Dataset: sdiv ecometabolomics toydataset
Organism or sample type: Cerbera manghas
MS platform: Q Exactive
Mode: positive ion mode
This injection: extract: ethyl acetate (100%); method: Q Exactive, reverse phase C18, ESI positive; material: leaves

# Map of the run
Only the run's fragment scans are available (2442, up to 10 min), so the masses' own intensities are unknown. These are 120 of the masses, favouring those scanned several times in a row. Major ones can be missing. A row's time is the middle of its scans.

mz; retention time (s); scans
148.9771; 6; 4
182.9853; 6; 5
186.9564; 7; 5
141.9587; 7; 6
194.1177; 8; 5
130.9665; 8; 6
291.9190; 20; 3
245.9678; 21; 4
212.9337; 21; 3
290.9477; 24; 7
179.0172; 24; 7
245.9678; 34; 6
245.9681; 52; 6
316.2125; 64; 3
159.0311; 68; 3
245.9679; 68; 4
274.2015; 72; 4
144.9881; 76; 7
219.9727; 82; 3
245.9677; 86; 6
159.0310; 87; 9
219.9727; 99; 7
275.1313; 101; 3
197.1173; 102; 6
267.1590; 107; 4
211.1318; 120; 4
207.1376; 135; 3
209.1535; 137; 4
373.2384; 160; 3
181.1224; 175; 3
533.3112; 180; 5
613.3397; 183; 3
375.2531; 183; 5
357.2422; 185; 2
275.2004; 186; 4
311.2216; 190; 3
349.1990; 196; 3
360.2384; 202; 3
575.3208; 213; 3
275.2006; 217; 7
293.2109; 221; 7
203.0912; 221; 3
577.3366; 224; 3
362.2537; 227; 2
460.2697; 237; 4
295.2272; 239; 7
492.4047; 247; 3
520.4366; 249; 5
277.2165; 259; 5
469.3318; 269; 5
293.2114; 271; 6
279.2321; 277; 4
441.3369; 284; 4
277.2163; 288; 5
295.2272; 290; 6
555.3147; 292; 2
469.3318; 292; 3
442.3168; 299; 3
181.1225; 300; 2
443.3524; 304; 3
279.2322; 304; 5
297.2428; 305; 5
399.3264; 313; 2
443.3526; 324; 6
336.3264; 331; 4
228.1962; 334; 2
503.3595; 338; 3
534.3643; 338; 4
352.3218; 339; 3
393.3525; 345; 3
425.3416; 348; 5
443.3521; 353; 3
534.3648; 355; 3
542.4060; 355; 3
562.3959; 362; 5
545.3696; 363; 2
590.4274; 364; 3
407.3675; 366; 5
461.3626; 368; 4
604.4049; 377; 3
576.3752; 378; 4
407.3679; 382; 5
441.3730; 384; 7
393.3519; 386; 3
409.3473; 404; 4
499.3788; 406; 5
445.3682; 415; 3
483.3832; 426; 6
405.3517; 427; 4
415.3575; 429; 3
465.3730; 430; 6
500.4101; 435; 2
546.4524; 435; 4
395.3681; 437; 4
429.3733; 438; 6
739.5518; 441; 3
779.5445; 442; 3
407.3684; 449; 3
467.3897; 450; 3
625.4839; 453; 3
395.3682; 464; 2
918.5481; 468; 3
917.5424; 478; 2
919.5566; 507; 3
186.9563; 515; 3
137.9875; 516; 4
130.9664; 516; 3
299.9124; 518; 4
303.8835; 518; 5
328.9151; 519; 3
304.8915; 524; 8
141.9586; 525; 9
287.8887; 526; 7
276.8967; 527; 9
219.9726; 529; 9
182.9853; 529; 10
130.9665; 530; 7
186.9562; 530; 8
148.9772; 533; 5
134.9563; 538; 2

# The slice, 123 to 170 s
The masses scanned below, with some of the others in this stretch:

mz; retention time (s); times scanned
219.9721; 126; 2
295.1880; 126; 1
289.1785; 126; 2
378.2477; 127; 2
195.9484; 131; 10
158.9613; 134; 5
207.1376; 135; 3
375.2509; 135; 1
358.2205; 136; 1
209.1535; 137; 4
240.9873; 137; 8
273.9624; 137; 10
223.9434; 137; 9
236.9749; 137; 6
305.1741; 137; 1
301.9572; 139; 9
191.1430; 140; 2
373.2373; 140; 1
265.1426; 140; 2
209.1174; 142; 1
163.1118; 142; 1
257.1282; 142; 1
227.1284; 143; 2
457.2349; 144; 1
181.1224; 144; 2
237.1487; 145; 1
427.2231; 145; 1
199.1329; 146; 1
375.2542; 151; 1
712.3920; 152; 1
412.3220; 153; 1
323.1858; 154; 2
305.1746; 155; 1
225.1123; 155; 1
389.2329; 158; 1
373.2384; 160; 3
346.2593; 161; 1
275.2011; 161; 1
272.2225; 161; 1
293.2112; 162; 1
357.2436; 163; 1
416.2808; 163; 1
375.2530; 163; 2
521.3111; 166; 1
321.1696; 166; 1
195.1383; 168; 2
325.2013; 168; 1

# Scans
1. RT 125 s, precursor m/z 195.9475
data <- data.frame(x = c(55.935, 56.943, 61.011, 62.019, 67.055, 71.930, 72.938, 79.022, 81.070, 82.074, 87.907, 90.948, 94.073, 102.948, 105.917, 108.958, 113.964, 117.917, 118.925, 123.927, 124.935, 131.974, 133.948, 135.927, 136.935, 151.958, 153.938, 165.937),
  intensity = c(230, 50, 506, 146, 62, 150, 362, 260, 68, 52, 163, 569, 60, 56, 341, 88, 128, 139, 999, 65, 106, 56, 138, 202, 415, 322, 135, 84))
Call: Likely inorganic or metal-containing ion.

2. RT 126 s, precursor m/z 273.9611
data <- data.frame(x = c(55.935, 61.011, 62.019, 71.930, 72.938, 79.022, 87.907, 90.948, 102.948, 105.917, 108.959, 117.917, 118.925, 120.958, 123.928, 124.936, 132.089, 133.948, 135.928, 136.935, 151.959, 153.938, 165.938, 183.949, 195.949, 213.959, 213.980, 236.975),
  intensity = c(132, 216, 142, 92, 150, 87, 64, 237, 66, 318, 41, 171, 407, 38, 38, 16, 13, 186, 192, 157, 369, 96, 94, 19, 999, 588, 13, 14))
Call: Likely inorganic or metal-containing ion.

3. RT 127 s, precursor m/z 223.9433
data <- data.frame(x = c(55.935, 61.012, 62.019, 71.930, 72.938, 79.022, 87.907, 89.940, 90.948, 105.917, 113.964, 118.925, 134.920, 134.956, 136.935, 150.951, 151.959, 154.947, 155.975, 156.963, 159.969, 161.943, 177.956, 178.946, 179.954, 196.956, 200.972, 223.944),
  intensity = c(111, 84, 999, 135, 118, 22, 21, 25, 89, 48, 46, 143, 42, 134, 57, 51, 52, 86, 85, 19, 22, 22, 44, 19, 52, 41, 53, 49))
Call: Likely inorganic or metal-containing ion.

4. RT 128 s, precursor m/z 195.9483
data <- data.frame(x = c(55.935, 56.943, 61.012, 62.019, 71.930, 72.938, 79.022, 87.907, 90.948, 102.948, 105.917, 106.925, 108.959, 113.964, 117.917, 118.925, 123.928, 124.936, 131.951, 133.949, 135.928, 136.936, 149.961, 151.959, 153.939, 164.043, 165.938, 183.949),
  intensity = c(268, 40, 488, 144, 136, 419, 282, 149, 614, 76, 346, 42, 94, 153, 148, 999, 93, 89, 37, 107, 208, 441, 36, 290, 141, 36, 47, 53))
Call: Likely inorganic or metal-containing ion.

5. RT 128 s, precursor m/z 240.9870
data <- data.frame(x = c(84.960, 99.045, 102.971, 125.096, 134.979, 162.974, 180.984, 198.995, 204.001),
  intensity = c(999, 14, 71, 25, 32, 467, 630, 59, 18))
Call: Likely inorganic or metal-containing ion.

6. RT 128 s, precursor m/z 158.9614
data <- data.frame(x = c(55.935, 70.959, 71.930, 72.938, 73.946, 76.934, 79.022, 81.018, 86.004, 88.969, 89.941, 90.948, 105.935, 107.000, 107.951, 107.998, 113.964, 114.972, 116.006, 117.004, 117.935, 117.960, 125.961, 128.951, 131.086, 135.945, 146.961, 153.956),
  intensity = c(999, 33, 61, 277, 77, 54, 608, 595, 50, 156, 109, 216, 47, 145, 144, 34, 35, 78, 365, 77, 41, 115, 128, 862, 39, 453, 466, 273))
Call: Likely salt cluster ion.

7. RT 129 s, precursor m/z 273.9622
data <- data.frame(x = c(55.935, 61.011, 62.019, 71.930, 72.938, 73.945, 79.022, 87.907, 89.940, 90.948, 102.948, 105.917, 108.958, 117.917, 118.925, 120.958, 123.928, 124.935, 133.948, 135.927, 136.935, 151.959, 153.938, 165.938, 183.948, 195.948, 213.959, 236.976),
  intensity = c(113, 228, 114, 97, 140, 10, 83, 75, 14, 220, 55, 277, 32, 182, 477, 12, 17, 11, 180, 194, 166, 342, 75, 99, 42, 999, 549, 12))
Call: Likely inorganic or metal-containing ion.

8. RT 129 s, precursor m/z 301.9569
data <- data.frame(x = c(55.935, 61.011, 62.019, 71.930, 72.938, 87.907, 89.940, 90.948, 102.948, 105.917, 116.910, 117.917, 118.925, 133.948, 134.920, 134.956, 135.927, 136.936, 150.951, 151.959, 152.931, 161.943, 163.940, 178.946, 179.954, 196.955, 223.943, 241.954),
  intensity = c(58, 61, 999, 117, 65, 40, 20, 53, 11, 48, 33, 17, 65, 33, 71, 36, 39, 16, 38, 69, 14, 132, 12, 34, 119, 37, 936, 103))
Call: Likely inorganic or metal-containing ion.

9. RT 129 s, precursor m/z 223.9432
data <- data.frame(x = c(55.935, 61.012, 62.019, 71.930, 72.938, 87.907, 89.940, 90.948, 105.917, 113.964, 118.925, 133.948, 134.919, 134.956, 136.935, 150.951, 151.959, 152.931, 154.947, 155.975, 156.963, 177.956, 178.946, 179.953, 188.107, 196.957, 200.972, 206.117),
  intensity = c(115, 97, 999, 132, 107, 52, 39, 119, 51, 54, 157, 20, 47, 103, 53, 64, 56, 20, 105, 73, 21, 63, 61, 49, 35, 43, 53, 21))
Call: Likely inorganic or metal-containing ion.

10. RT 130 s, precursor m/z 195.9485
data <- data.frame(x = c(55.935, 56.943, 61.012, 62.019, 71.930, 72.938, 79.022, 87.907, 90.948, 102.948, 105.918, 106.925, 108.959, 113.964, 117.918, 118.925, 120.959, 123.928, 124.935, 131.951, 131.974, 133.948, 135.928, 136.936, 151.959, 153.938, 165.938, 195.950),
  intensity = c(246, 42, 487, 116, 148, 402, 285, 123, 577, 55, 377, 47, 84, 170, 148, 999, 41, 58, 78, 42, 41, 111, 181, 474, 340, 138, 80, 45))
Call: Likely inorganic or metal-containing ion.

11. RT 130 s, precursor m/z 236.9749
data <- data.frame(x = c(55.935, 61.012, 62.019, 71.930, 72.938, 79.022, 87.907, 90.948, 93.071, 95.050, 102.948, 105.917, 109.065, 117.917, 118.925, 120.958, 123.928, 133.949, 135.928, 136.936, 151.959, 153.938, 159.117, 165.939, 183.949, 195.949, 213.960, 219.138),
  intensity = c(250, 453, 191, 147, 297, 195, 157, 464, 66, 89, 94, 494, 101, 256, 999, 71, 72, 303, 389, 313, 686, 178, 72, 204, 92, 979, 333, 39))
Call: Likely inorganic or metal-containing ion.

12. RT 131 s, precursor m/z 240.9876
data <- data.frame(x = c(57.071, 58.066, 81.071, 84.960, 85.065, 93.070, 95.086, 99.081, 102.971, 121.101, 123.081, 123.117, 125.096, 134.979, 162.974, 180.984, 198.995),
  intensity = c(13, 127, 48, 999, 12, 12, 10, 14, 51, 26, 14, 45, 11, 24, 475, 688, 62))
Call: Likely inorganic or metal-containing ion.

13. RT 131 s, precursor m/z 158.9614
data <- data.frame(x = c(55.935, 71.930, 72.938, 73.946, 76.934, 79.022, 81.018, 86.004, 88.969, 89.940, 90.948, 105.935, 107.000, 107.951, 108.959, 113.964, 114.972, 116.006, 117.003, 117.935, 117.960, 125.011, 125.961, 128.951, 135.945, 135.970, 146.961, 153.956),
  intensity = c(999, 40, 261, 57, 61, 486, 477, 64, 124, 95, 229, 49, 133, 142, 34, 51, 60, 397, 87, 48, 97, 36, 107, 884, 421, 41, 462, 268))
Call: Likely salt cluster ion.

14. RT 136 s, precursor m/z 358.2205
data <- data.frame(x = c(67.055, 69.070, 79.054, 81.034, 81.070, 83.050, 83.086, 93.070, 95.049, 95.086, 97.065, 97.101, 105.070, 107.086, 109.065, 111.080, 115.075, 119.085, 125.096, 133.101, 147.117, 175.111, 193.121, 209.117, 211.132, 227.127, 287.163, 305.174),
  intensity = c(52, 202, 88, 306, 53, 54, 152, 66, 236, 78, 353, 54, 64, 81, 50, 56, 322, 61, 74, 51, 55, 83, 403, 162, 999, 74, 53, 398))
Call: By mass alone: 119.085 C9H11+, 107.086 C8H11+, 105.070 C8H9+, 97.101 C7H13+, 95.086 C7H11+, 93.070 C7H9+, 83.086 C6H11+, 81.070 C6H9+, 79.054 C6H7+, 69.070 C5H9+, 67.055 C5H7+. Formula: undetermined. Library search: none.

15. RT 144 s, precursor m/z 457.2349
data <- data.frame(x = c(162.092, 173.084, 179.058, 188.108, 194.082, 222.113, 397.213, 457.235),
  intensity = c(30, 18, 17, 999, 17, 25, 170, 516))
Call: Likely Vindoline, CCC12C=CCN3CCC4(c5ccc(OC)cc5N(C)C4C(O)(C(=O)OC)C1OC(C)=O)C32 (C25H32N2O6, [M+H]+).
Structure candidates for C25H32N2O6 [M+H]+, most likely first: 80% Vindoline, CCC12C=CCN3CCC4(c5ccc(OC)cc5N(C)C4C(O)(C(=O)OC)C1OC(C)=O)C32; 7% CCC12C=CCN3CCC4(c5cc(C)c(OC)cc5NC4C(O)(C(=O)OC)C1OC(C)=O)C32; 13% none of these
Peaks: 188.108 = C12H14NO+; 397.213 = C23H29N2O4+ loss of C2H4O2; 457.235 = precursor

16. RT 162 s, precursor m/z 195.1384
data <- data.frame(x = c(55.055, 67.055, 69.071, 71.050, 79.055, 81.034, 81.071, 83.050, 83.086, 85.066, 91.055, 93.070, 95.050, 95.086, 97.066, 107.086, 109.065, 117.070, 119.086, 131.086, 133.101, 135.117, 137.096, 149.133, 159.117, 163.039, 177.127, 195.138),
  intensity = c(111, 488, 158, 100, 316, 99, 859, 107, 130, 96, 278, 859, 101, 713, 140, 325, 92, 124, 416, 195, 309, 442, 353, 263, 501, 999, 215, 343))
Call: Composition C12H19O2+; not identified further.
Peaks: 55.055 = C4H7+; 67.055 = C5H7+; 69.071 = C5H9+; 71.050 = C4H7O+; 79.055 = C6H7+; 81.034 = C5H5O+; 81.071 = C6H9+; 83.050 = C5H7O+; 83.086 = C6H11+; 85.066 = C5H9O+; 91.055 = C7H7+; 93.070 = C7H9+; 95.050 = C6H7O+; 95.086 = C7H11+; 97.066 = C6H9O+ loss of C6H10O; 107.086 = C8H11+ loss of C4H8O2; 109.065 = C7H9O+ loss of C5H10O; 117.070 = C9H9+; 119.086 = C9H11+ loss of C3H8O2; 131.086 = C10H11+; 137.096 = C9H13O+ loss of C3H6O; 149.133 = C11H17+ loss of CH2O2; 159.117 = C12H15+ loss of 2 H2O; 177.127 = C12H17O+ loss of H2O; 195.138 = precursor

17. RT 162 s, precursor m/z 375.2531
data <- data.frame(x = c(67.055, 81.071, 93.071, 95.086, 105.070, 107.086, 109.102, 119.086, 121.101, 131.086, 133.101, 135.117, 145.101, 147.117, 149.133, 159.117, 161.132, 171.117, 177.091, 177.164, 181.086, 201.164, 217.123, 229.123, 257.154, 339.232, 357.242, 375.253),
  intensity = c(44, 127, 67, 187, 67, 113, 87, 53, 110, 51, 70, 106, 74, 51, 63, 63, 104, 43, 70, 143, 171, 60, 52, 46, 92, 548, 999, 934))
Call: Formula C23H34O4, ion [M+H]+. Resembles Digitoxigenin (C1CC(O)CC2CCC3C(CCC4(C)C(C5=CC(=O)OC5)CCC34O)C12C) but not peak for peak; possibly an isomer.
Peaks: 67.055 = C5H7+; 81.071 = C6H9+; 93.071 = C7H9+; 95.086 = C7H11+; 105.070 = C8H9+; 107.086 = C8H11+; 109.102 = C8H13+; 119.086 = C9H11+; 131.086 = C10H11+; 145.101 = C11H13+; 149.133 = C11H17+; 159.117 = C12H15+; 161.132 = C12H17+; 171.117 = C13H15+; 177.091 = C11H13O2+; 201.164 = C15H21+; 257.154 = C17H21O2+; 339.232 = C23H31O2+ loss of 2 H2O; 357.242 = C23H33O3+ loss of H2O; 375.253 = precursor

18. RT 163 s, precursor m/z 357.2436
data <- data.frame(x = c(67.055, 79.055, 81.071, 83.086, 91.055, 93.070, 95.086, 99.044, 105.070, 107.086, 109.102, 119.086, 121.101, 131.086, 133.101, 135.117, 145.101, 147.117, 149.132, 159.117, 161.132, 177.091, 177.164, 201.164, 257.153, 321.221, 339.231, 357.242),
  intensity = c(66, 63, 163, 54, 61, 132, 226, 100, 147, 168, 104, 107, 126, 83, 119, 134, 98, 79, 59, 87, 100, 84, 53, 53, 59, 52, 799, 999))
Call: Comes out with scan 17, and together they fit one molecule, C23H34O4, as [M+H]+ there and [M+H-H2O]+ here. The ion is then C23H33O3+.
Peaks: 67.055 = C5H7+; 79.055 = C6H7+; 81.071 = C6H9+; 83.086 = C6H11+; 91.055 = C7H7+; 93.070 = C7H9+; 95.086 = C7H11+; 99.044 = C5H7O2+; 105.070 = C8H9+; 107.086 = C8H11+; 109.102 = C8H13+; 119.086 = C9H11+; 131.086 = C10H11+; 145.101 = C11H13+; 149.132 = C11H17+; 159.117 = C12H15+; 161.132 = C12H17+; 177.091 = C11H13O2+; 177.164 = C13H21+; 201.164 = C15H21+; 257.153 = C17H21O2+; 321.221 = C23H29O+ loss of 2 H2O; 339.231 = C23H31O2+ loss of H2O; 357.242 = precursor

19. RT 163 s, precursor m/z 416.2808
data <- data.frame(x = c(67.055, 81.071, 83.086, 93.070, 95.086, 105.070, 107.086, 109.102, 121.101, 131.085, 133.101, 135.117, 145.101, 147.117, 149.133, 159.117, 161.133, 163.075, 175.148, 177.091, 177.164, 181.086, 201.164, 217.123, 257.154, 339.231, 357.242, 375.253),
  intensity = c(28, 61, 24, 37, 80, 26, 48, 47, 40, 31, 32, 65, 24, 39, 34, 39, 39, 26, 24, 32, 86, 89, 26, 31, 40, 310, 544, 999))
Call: Tentative composition C25H38NO4+.
Peaks: 81.071 = C6H9+; 95.086 = C7H11+; 107.086 = C8H11+; 109.102 = C8H13+; 177.164 = C13H21+; 181.086 = C10H13O3+; 339.231 = C23H31O2+ loss of C2H7NO2; 357.242 = C23H33O3+ loss of C2H5NO; 375.253 = C23H35O4+ loss of C2H3N

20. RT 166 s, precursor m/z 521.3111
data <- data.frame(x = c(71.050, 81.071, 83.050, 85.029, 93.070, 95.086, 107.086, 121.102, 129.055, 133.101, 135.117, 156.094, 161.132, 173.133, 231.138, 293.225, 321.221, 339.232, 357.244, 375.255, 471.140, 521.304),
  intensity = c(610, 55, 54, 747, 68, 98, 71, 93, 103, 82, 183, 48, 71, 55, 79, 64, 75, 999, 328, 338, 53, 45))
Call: [M+H]+ of C29H44O8; probably CC1OC(OC2CCC3(C)C(CCC4C3CCC3(C)C(C5=CC(=O)OC5)CCC43O)C2)C(O)C(O)C1O or a near isomer.
Structure candidates for C29H44O8 [M+H]+, most likely first: 34% CC1OC(OC2CCC3(C)C(CCC4C3CCC3(C)C(C5=CC(=O)OC5)CCC43O)C2)C(O)C(O)C1O; 4% CC1OC(OC2CCC3(C)C(CCC4C5CCC(C6=CC(=O)OC6)C5(C)CC(O)C43)C2)C(O)C(O)C1O; 3% CC1OC(OC2CCC3(C)C(CCC4C3CCC3(C)C5(C=CC(=O)OC5)CCC43O)C2)C(O)C(O)C1O; 59% none of these
Peaks: 71.050 = C4H7O+; 81.071 = C6H9+; 83.050 = C5H7O+; 85.029 = C4H5O2+; 93.070 = C7H9+; 95.086 = C7H11+; 107.086 = C8H11+; 129.055 = C6H9O3+; 173.133 = C13H17+; 231.138 = C15H19O2+; 339.232 = C23H31O2+; 357.244 = C23H33O3+; 375.255 = C23H35O4+

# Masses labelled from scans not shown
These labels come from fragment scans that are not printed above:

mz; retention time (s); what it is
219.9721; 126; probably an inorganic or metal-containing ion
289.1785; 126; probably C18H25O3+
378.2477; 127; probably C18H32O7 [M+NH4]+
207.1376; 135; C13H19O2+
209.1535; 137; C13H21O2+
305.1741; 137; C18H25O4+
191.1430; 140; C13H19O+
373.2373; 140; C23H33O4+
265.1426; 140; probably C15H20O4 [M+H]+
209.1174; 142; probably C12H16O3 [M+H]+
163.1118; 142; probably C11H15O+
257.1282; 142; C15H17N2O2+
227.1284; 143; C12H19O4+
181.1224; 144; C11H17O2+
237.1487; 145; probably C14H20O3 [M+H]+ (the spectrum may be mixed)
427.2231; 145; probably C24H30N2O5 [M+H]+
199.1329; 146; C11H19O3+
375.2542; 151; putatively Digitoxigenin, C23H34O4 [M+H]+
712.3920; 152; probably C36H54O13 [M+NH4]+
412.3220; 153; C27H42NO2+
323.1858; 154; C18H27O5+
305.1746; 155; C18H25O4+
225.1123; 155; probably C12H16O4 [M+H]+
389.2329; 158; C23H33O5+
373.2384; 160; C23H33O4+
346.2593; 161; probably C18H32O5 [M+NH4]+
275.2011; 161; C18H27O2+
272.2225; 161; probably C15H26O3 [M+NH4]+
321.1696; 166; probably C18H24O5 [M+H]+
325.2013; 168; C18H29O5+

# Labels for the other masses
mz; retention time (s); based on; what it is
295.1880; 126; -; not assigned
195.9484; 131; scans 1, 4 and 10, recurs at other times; probably an inorganic or metal-containing ion (perhaps background, or a peak's tail)
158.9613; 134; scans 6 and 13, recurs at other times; probably a salt cluster ion (perhaps background, or a peak's tail)
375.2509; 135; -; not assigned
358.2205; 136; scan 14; not assigned
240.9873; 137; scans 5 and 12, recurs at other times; probably an inorganic or metal-containing ion (perhaps background, or a peak's tail)
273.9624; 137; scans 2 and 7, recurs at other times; probably an inorganic or metal-containing ion (perhaps background, or a peak's tail)
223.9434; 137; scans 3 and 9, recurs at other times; probably an inorganic or metal-containing ion (perhaps background, or a peak's tail)
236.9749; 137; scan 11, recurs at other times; probably an inorganic or metal-containing ion (perhaps background, or a peak's tail)
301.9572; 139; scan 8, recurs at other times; probably an inorganic or metal-containing ion (perhaps background, or a peak's tail)
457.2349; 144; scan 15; likely Vindoline, C25H32N2O6 [M+H]+
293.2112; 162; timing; probably [M+H-2H2O]+ of the molecule that gives 346.2593 (C18H32O5)
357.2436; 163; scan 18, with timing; probably [M+H-H2O]+ of the molecule that gives 375.2530 (tentatively Digitoxigenin or an isomer)
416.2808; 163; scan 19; tentatively C25H38NO4+
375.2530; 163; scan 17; tentatively Digitoxigenin or an isomer, C23H34O4 [M+H]+
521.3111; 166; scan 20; likely CC1OC(OC2CCC3(C)C(CCC4C3CCC3(C)C(C5=CC(=O)OC5)CCC43O)C2)C(O)C(O)C1O or an isomer, C29H44O8 [M+H]+
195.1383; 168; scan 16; C12H19O2+

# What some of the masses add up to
- At 161 s, 2 masses probably come from one molecule, C18H32O5: 346.2593 [M+NH4]+ and 293.2112 [M+H-2H2O]+.
- At 163 s, 2 masses probably come from one molecule, tentatively Digitoxigenin or an isomer (C23H34O4): 375.2530 [M+H]+ and 357.2436 [M+H-H2O]+.